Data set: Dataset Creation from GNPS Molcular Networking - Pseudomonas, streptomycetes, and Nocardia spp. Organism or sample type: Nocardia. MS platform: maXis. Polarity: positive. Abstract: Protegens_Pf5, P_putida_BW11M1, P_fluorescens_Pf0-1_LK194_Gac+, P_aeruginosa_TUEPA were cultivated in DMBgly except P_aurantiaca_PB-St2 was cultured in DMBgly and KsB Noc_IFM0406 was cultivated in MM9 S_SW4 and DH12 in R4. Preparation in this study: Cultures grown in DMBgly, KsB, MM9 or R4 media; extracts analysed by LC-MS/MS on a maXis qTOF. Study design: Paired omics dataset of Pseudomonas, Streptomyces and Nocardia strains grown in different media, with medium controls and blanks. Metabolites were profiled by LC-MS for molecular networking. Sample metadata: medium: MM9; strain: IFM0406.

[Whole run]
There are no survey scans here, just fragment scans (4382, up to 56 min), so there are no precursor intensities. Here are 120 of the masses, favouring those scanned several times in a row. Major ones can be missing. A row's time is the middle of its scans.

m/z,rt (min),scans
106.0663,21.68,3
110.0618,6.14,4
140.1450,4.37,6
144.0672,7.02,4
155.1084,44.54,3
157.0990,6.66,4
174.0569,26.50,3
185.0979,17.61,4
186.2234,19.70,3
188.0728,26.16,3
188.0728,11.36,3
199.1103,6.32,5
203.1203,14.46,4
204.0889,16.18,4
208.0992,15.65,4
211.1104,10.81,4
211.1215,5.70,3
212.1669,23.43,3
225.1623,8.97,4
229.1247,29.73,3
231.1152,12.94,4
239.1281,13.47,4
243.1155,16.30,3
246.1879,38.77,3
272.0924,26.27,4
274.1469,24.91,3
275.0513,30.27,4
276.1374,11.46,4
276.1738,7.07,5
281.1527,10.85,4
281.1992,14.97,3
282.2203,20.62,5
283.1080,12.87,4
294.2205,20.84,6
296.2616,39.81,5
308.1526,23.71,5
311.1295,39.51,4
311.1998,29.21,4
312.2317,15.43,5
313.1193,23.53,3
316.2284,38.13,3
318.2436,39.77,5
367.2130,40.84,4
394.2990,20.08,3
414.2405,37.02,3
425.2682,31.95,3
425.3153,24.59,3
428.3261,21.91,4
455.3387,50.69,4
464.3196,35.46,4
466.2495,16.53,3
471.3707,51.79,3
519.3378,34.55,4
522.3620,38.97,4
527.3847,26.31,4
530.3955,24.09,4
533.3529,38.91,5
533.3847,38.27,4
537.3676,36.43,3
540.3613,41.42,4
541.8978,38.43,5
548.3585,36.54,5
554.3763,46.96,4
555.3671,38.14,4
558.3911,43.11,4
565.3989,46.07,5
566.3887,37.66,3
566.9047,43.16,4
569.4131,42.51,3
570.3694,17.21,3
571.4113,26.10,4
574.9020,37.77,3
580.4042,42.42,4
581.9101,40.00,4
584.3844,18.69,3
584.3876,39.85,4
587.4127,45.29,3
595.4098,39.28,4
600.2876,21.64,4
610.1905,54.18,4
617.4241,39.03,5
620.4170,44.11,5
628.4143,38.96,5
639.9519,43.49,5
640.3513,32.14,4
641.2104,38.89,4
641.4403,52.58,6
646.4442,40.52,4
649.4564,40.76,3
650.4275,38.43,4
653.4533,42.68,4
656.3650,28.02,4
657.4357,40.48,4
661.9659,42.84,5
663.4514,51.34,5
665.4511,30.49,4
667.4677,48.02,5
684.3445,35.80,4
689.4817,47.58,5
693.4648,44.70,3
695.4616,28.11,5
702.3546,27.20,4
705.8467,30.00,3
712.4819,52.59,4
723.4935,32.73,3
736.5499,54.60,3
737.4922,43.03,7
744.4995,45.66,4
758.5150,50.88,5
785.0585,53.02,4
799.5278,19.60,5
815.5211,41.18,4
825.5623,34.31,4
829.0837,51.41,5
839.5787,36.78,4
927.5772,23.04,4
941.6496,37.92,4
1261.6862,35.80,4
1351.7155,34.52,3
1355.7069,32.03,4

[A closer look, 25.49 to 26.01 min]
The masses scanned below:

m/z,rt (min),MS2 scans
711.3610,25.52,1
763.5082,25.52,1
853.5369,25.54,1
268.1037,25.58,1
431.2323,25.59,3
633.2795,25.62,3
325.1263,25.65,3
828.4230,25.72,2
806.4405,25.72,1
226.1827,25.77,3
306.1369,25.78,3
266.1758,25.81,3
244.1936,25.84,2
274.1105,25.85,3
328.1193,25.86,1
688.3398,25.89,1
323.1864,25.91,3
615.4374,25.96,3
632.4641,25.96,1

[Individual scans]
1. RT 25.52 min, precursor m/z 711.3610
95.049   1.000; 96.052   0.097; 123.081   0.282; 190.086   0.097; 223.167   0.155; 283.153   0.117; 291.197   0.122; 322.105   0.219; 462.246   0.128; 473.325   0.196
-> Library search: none. No formula scored well. Small ions: 123.081 C8H11O+.

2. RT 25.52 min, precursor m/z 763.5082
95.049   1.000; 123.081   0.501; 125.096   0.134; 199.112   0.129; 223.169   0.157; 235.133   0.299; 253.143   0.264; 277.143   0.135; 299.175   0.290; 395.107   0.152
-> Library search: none. No formula scored well.

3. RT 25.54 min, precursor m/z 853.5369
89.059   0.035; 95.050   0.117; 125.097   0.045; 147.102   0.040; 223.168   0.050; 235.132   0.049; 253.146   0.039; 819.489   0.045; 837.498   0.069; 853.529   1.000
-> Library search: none. No formula scored well. Small ions: 125.097 C8H13O+, 95.050 C6H7O+, 89.059 C4H9O2+. Often a marker: 89.059 (polyethylene glycol unit); isomers are possible.

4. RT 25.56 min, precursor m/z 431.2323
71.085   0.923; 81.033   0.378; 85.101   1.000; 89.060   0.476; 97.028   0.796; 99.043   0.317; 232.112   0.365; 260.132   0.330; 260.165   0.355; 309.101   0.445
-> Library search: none. No formula scored well. Small ions: 89.060 C4H9O2+, 85.101 C6H13+, 71.085 C5H11+. Often a marker: 89.060 (polyethylene glycol unit); isomers are possible.

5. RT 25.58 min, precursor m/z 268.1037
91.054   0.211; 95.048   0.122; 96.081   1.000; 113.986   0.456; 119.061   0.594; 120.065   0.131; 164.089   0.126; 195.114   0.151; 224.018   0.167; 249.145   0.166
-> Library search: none. No formula scored well. Small ions: 91.054 C7H7+. Often a marker: 91.054 (benzyl or tropylium); isomers are possible.

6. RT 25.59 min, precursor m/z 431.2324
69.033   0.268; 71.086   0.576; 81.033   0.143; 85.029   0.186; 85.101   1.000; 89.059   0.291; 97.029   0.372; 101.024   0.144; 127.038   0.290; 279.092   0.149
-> Tentative composition C21H35O9+.
Assigned peaks: 69.033 = C4H5O+; 71.086 = C5H11+; 81.033 = C5H5O+; 85.029 = C4H5O2+; 85.101 = C6H13+; 89.059 = C4H9O2+; 97.029 = C5H5O2+; 101.024 = C4H5O3+; 127.038 = C6H7O3+

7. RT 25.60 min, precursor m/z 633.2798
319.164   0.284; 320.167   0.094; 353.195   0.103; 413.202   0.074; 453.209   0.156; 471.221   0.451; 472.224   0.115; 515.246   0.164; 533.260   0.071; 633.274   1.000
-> C27H46NaO15+; most likely C27H46O15 as [M+Na]+. No structure assigned.
Assigned peaks: 413.202 = C17H33O11+; 453.209 = C21H34NaO9+ loss of C6H12O6; 471.221 = C21H36NaO10+ loss of C6H10O5; 633.274 = C27H46NaO15+ (precursor)

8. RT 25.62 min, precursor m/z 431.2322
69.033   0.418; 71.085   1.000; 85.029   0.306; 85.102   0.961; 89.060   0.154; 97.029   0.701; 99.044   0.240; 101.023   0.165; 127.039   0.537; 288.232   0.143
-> Tentative composition C21H35O9+.
Assigned peaks: 69.033 = C4H5O+; 71.085 = C5H11+; 85.029 = C4H5O2+; 85.102 = C6H13+; 89.060 = C4H9O2+; 97.029 = C5H5O2+; 99.044 = C5H7O2+; 101.023 = C4H5O3+; 127.039 = C6H7O3+

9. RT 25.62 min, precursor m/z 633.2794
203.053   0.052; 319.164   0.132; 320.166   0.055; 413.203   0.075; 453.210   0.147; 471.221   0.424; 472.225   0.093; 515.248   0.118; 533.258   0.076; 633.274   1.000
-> C27H46NaO15+; most likely C27H46O15 as [M+Na]+. No structure assigned.
Assigned peaks: 203.053 = C6H12NaO6+; 413.203 = C17H33O11+; 453.210 = C21H34NaO9+ loss of C6H12O6; 471.221 = C21H36NaO10+ loss of C6H10O5; 633.274 = C27H46NaO15+ (precursor)

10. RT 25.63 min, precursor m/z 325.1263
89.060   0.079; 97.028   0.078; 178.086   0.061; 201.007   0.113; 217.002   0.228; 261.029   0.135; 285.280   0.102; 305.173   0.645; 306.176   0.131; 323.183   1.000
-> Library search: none. No formula scored well. Small ions: 89.060 C4H9O2+.

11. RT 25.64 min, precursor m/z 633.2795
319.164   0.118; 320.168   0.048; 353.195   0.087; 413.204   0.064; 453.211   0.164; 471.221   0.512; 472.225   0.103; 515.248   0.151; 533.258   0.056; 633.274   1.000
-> C27H46NaO15+; most likely C27H46O15 as [M+Na]+. No structure assigned.
Assigned peaks: 413.204 = C17H33O11+; 453.211 = C21H34NaO9+ loss of C6H12O6; 471.221 = C21H36NaO10+ loss of C6H10O5; 633.274 = C27H46NaO15+ (precursor)

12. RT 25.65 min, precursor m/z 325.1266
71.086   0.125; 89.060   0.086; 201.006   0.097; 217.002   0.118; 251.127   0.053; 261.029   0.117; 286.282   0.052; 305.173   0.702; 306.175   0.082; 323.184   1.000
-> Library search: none. No formula scored well. Small ions: 89.060 C4H9O2+, 71.086 C5H11+.

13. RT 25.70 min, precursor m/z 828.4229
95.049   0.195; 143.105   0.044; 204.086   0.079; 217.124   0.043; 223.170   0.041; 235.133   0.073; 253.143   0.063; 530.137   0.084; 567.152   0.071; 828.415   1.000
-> Tentative composition C42H63NNaO14+. This ion alone may not settle the call.
Assigned peaks: 95.049 = C6H7O+; 217.124 = C14H17O2+; 223.170 = C14H23O2+; 235.133 = C14H19O3+; 253.143 = C14H21O4+; 530.137 = C24H27NaO12+•; 567.152 = C23H30NNaO14+•; 828.415 = C42H63NNaO14+ (precursor)

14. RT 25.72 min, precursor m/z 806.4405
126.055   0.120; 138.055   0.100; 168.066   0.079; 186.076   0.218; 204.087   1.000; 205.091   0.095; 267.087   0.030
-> Tentative composition C42H64NO14+.
Assigned peaks: 126.055 = C6H8NO2+; 138.055 = C7H8NO2+; 168.066 = C8H10NO3+; 186.076 = C8H12NO4+; 204.087 = C8H14NO5+

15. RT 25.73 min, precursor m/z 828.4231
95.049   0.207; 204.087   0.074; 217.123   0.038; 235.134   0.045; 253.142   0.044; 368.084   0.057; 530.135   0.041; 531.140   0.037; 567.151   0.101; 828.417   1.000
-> Tentative composition C42H63NNaO14+. This ion alone may not settle the call.
Assigned peaks: 95.049 = C6H7O+; 204.087 = C8H14NO5+; 217.123 = C14H17O2+; 235.134 = C14H19O3+; 368.084 = C12H18NO12+; 828.417 = C42H63NNaO14+ (precursor)

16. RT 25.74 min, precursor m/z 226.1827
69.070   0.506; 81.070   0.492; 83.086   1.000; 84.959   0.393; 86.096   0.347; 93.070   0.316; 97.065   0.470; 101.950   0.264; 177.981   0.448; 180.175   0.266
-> C13H24NO2+; most likely C13H23NO2 as [M+H]+. No structure assigned.
Assigned peaks: 69.070 = C5H9+ loss of C8H15NO2; 81.070 = C6H9+ loss of C7H15NO2; 83.086 = C6H11+ loss of C7H13NO2; 86.096 = C5H12N+ loss of C8H12O2; 93.070 = C7H9+ loss of C6H15NO2; 97.065 = C6H9O+ loss of C7H15NO; 180.175 = C12H22N+ loss of CH2O2

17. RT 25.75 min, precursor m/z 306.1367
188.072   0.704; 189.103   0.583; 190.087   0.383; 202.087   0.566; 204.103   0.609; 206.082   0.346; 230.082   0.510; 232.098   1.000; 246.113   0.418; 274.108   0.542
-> C16H20NO5+; most likely C16H19NO5 as [M+H]+. No structure assigned.
Assigned peaks: 188.072 = C11H10NO2+ loss of C5H10O3; 190.087 = C11H12NO2+ loss of C5H8O3; 202.087 = C12H12NO2+ loss of C4H8O3; 204.103 = C12H14NO2+ loss of C4H6O3; 206.082 = C11H12NO3+ loss of C5H8O2; 230.082 = C13H12NO3+ loss of C3H8O2; 232.098 = C13H14NO3+ loss of C3H6O2; 246.113 = C14H16NO3+ loss of C2H4O2; 274.108 = C15H16NO4+ loss of CH4O

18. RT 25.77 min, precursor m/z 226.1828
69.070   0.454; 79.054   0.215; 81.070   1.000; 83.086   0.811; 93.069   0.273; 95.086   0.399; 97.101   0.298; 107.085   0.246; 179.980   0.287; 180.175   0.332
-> Tentative composition C13H24NO2+.
Assigned peaks: 69.070 = C5H9+ loss of C8H15NO2; 79.054 = C6H7+ loss of C7H17NO2; 81.070 = C6H9+ loss of C7H15NO2; 83.086 = C6H11+ loss of C7H13NO2; 93.069 = C7H9+ loss of C6H15NO2; 95.086 = C7H11+ loss of C6H13NO2; 97.101 = C7H13+ loss of C6H11NO2; 107.085 = C8H11+ loss of C5H13NO2; 180.175 = C12H22N+ loss of CH2O2

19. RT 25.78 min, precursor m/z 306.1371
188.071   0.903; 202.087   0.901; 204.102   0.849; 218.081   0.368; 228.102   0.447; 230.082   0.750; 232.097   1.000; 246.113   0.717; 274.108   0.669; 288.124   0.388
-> C16H20NO5+; most likely C16H19NO5 as [M+H]+. No structure assigned.
Assigned peaks: 188.071 = C11H10NO2+ loss of C5H10O3; 202.087 = C12H12NO2+ loss of C4H8O3; 204.102 = C12H14NO2+ loss of C4H6O3; 218.081 = C12H12NO3+ loss of C4H8O2; 228.102 = C14H14NO2+ loss of C2H6O3; 230.082 = C13H12NO3+ loss of C3H8O2; 232.097 = C13H14NO3+ loss of C3H6O2; 246.113 = C14H16NO3+ loss of C2H4O2; 274.108 = C15H16NO4+ loss of CH4O; 288.124 = C16H18NO4+ loss of H2O

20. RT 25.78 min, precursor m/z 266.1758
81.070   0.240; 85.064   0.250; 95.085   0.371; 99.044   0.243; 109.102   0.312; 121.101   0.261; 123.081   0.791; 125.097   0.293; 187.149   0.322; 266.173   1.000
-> C13H25NNaO3+; most likely C13H25NO3 as [M+Na]+. No structure assigned. Likely class: Fatty Acyls. This ion alone may not settle the call.
Assigned peaks: 81.070 = C6H9+ loss of C7H16NNaO3; 85.064 = C5H9O+ loss of C8H16NNaO2; 95.085 = C7H11+ loss of C6H14NNaO3; 99.044 = C5H7O2+ loss of C8H18NNaO; 109.102 = C8H13+ loss of C5H12NNaO3; 121.101 = C9H13+; 123.081 = C8H11O+; 266.173 = C13H25NNaO3+ (precursor)

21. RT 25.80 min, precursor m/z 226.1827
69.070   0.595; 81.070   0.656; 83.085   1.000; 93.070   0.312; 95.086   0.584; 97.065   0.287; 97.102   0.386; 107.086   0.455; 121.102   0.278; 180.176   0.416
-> The ion is C13H24NO2+.
Assigned peaks: 69.070 = C5H9+ loss of C8H15NO2; 81.070 = C6H9+ loss of C7H15NO2; 83.085 = C6H11+ loss of C7H13NO2; 93.070 = C7H9+ loss of C6H15NO2; 95.086 = C7H11+ loss of C6H13NO2; 97.065 = C6H9O+ loss of C7H15NO; 97.102 = C7H13+ loss of C6H11NO2; 107.086 = C8H11+ loss of C5H13NO2; 121.102 = C9H13+ loss of C4H11NO2; 180.176 = C12H22N+ loss of CH2O2

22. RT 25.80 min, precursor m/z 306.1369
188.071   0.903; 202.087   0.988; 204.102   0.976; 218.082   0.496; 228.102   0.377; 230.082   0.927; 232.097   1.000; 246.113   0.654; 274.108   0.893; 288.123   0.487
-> C16H20NO5+; most likely C16H19NO5 as [M+H]+. No structure assigned.
Assigned peaks: 188.071 = C11H10NO2+ loss of C5H10O3; 202.087 = C12H12NO2+ loss of C4H8O3; 204.102 = C12H14NO2+ loss of C4H6O3; 218.082 = C12H12NO3+ loss of C4H8O2; 228.102 = C14H14NO2+ loss of C2H6O3; 230.082 = C13H12NO3+ loss of C3H8O2; 232.097 = C13H14NO3+ loss of C3H6O2; 246.113 = C14H16NO3+ loss of C2H4O2; 274.108 = C15H16NO4+ loss of CH4O; 288.123 = C16H18NO4+ loss of H2O

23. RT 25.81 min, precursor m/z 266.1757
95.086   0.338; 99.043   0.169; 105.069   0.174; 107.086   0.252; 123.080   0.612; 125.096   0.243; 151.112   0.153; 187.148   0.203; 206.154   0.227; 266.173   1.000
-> C13H25NNaO3+; most likely C13H25NO3 as [M+Na]+. No structure assigned. Likely class: Fatty Acyls. This ion alone may not settle the call.
Assigned peaks: 95.086 = C7H11+ loss of C6H14NNaO3; 99.043 = C5H7O2+ loss of C8H18NNaO; 105.069 = C8H9+; 107.086 = C8H11+; 123.080 = C8H11O+; 125.096 = C8H13O+ loss of C5H12NNaO2; 151.112 = C10H15O+; 206.154 = C13H20NO+; 266.173 = C13H25NNaO3+ (precursor)

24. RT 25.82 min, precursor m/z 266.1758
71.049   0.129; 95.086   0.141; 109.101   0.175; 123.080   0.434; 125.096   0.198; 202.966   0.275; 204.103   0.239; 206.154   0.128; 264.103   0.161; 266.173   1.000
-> The ion is C13H25NNaO3+. This ion alone may not settle the call.

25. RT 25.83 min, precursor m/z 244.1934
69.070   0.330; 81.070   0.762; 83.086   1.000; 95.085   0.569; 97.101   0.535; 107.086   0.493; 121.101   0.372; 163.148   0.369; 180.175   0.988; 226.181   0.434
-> Comes out with scan 20, and the two masses fit one molecule, C13H25NO3, as [M+Na]+ there and [M+H]+ here. The ion is then C13H26NO3+.
Assigned peaks: 69.070 = C5H9+ loss of C8H17NO3; 81.070 = C6H9+ loss of C7H17NO3; 83.086 = C6H11+ loss of C7H15NO3; 95.085 = C7H11+ loss of C6H15NO3; 97.101 = C7H13+ loss of C6H13NO3; 107.086 = C8H11+; 121.101 = C9H13+; 163.148 = C12H19+; 180.175 = C12H22N+ loss of CH2O2 + H2O; 226.181 = C13H24NO2+ loss of H2O
Ranked candidates for C13H25NO3 [M+H]+: 13-amino-13-oxotridecanoic acid, NC(=O)CCCCCCCCCCCC(=O)O (in silico): 0.14; not listed: 0.86

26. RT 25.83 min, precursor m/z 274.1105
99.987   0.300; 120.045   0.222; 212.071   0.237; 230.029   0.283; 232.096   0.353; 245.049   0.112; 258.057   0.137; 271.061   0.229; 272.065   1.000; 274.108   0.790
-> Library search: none. No formula scored well.

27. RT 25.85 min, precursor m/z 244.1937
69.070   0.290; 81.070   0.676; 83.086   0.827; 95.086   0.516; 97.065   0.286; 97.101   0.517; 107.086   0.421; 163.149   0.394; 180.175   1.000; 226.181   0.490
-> Comes out with scan 20, and together they fit one molecule, C13H25NO3, as [M+Na]+ there and [M+H]+ here. So this ion is probably C13H26NO3+.
Assigned peaks: 69.070 = C5H9+ loss of C8H17NO3; 81.070 = C6H9+ loss of C7H17NO3; 83.086 = C6H11+ loss of C7H15NO3; 95.086 = C7H11+ loss of C6H15NO3; 97.065 = C6H9O+ loss of C7H17NO2; 97.101 = C7H13+ loss of C6H13NO3; 107.086 = C8H11+; 163.149 = C12H19+; 180.175 = C12H22N+ loss of CH2O2 + H2O; 226.181 = C13H24NO2+ loss of H2O
Ranked candidates for C13H25NO3 [M+H]+: 13-amino-13-oxotridecanoic acid, NC(=O)CCCCCCCCCCCC(=O)O (in silico): 0.14; not listed: 0.86

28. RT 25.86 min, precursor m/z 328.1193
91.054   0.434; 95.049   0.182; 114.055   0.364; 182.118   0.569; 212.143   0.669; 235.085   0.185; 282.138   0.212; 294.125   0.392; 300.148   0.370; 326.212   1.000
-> Comes out with scan 17, and together they fit one molecule, C16H19NO5, as [M+H]+ there and [M+Na]+ here. The ion is then C16H19NNaO5+.
Assigned peaks: 91.054 = C7H7+; 95.049 = C6H7O+; 114.055 = C5H8NO2+; 182.118 = C10H16NO2+ loss of C6H3NaO3; 235.085 = C12H13NO4+•

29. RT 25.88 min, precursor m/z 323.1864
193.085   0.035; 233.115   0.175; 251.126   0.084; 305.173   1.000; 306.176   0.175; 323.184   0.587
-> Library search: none. Tentative formulas, best first: C16H28NaO5+, score 0.15. Mass differences fit H2O to 305.173.

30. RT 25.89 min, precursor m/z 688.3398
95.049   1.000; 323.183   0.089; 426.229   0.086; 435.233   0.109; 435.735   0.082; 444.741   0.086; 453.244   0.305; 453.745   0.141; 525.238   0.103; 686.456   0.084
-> Tentative composition C36H50NO12+.
Assigned peaks: 95.049 = C6H7O+; 323.183 = C18H27O5+; 426.229 = C25H32NO5+; 525.238 = C29H35NO8+•

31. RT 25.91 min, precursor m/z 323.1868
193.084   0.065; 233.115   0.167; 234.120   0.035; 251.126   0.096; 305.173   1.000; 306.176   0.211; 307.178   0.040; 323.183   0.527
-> Tentative composition C18H27O5+. This spectrum alone may not be enough to confirm it.
Assigned peaks: 251.126 = C14H19O4+ loss of C4H8O; 305.173 = C18H25O4+ loss of H2O; 323.183 = C18H27O5+ (precursor)

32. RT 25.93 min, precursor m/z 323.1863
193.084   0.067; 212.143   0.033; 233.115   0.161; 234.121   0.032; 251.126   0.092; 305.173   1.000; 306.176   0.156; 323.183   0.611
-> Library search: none. Tentative formulas, best first: C16H28NaO5+, score 0.21; C13H27N2O7+, score 0.09. Mass differences fit H2O to 305.173.

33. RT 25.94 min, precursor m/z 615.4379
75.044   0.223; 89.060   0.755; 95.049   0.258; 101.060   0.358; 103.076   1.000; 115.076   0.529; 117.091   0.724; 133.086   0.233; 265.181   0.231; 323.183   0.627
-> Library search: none. No formula scored well. Small ions: 89.060 C4H9O2+, 75.044 C3H7O2+. Often a marker: 89.060 (polyethylene glycol unit); isomers are possible.

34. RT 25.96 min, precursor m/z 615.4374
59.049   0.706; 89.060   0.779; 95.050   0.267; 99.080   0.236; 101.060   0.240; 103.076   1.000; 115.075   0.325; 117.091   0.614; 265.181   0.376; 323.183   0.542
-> C30H63O12+; most likely C30H62O12 as [M+H]+. No structure assigned.
Assigned peaks: 59.049 = C3H7O+; 89.060 = C4H9O2+; 95.050 = C6H7O+; 99.080 = C6H11O+; 101.060 = C5H9O2+; 103.076 = C5H11O2+; 115.075 = C6H11O2+; 117.091 = C6H13O2+; 265.181 = C16H25O3+; 323.183 = C18H27O5+

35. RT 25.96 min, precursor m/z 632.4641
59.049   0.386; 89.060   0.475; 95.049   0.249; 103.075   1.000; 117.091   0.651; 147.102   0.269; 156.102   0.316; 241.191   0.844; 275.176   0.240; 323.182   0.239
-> Comes out with scan 34, and the two masses fit one molecule, C30H62O12, as [M+H]+ there and [M+NH4]+ here. So this ion is probably C30H66NO12+.
Assigned peaks: 59.049 = C3H7O+; 89.060 = C4H9O2+; 95.049 = C6H7O+; 103.075 = C5H11O2+; 117.091 = C6H13O2+; 147.102 = C7H15O3+; 156.102 = C8H14NO2+

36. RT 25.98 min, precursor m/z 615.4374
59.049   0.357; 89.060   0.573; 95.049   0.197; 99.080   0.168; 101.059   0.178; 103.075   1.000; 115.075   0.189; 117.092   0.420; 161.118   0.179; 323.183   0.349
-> C30H63O12+; most likely C30H62O12 as [M+H]+. No structure assigned. Likely class: Organooxygen compounds.
Assigned peaks: 59.049 = C3H7O+; 89.060 = C4H9O2+; 95.049 = C6H7O+; 99.080 = C6H11O+; 101.059 = C5H9O2+; 103.075 = C5H11O2+; 115.075 = C6H11O2+; 117.092 = C6H13O2+; 161.118 = C8H17O3+

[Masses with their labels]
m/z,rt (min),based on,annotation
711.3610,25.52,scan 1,unknown
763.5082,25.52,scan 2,unknown
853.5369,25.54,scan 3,unknown
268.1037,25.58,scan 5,unknown
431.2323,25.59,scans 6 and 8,tentatively C21H35O9+
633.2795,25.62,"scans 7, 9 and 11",probably C27H46O15 [M+Na]+
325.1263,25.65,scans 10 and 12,unknown
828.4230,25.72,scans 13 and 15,tentatively C42H63NNaO14+
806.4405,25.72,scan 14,tentatively C42H64NO14+
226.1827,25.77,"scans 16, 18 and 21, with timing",probably [M+H-H2O]+ of the molecule that gives 244.1936 (C13H25NO3)
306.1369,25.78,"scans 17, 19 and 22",probably C16H19NO5 [M+H]+
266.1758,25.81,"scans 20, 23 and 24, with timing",probably [M+Na]+ of the molecule that gives 244.1936 (C13H25NO3)
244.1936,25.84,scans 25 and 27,probably C13H25NO3 [M+H]+
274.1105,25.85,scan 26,unknown
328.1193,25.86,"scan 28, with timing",probably [M+Na]+ of the molecule that gives 306.1369 (C16H19NO5)
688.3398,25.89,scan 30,tentatively C36H50NO12+
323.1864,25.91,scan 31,tentatively C18H27O5+
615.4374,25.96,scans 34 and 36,probably C30H62O12 [M+H]+
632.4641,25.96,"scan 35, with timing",probably [M+NH4]+ of the molecule that gives 615.4374 (C30H62O12)

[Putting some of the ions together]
- At 25.78 min, 2 masses probably come from one molecule, C16H19NO5: 306.1369 [M+H]+ and 328.1193 [M+Na]+.
- At 25.84 min, 3 masses probably come from one molecule, C13H25NO3: 244.1936 [M+H]+, 266.1758 [M+Na]+ and 226.1827 [M+H-H2O]+.
- At 25.96 min, 2 masses probably come from one molecule, C30H62O12: 615.4374 [M+H]+ and 632.4641 [M+NH4]+.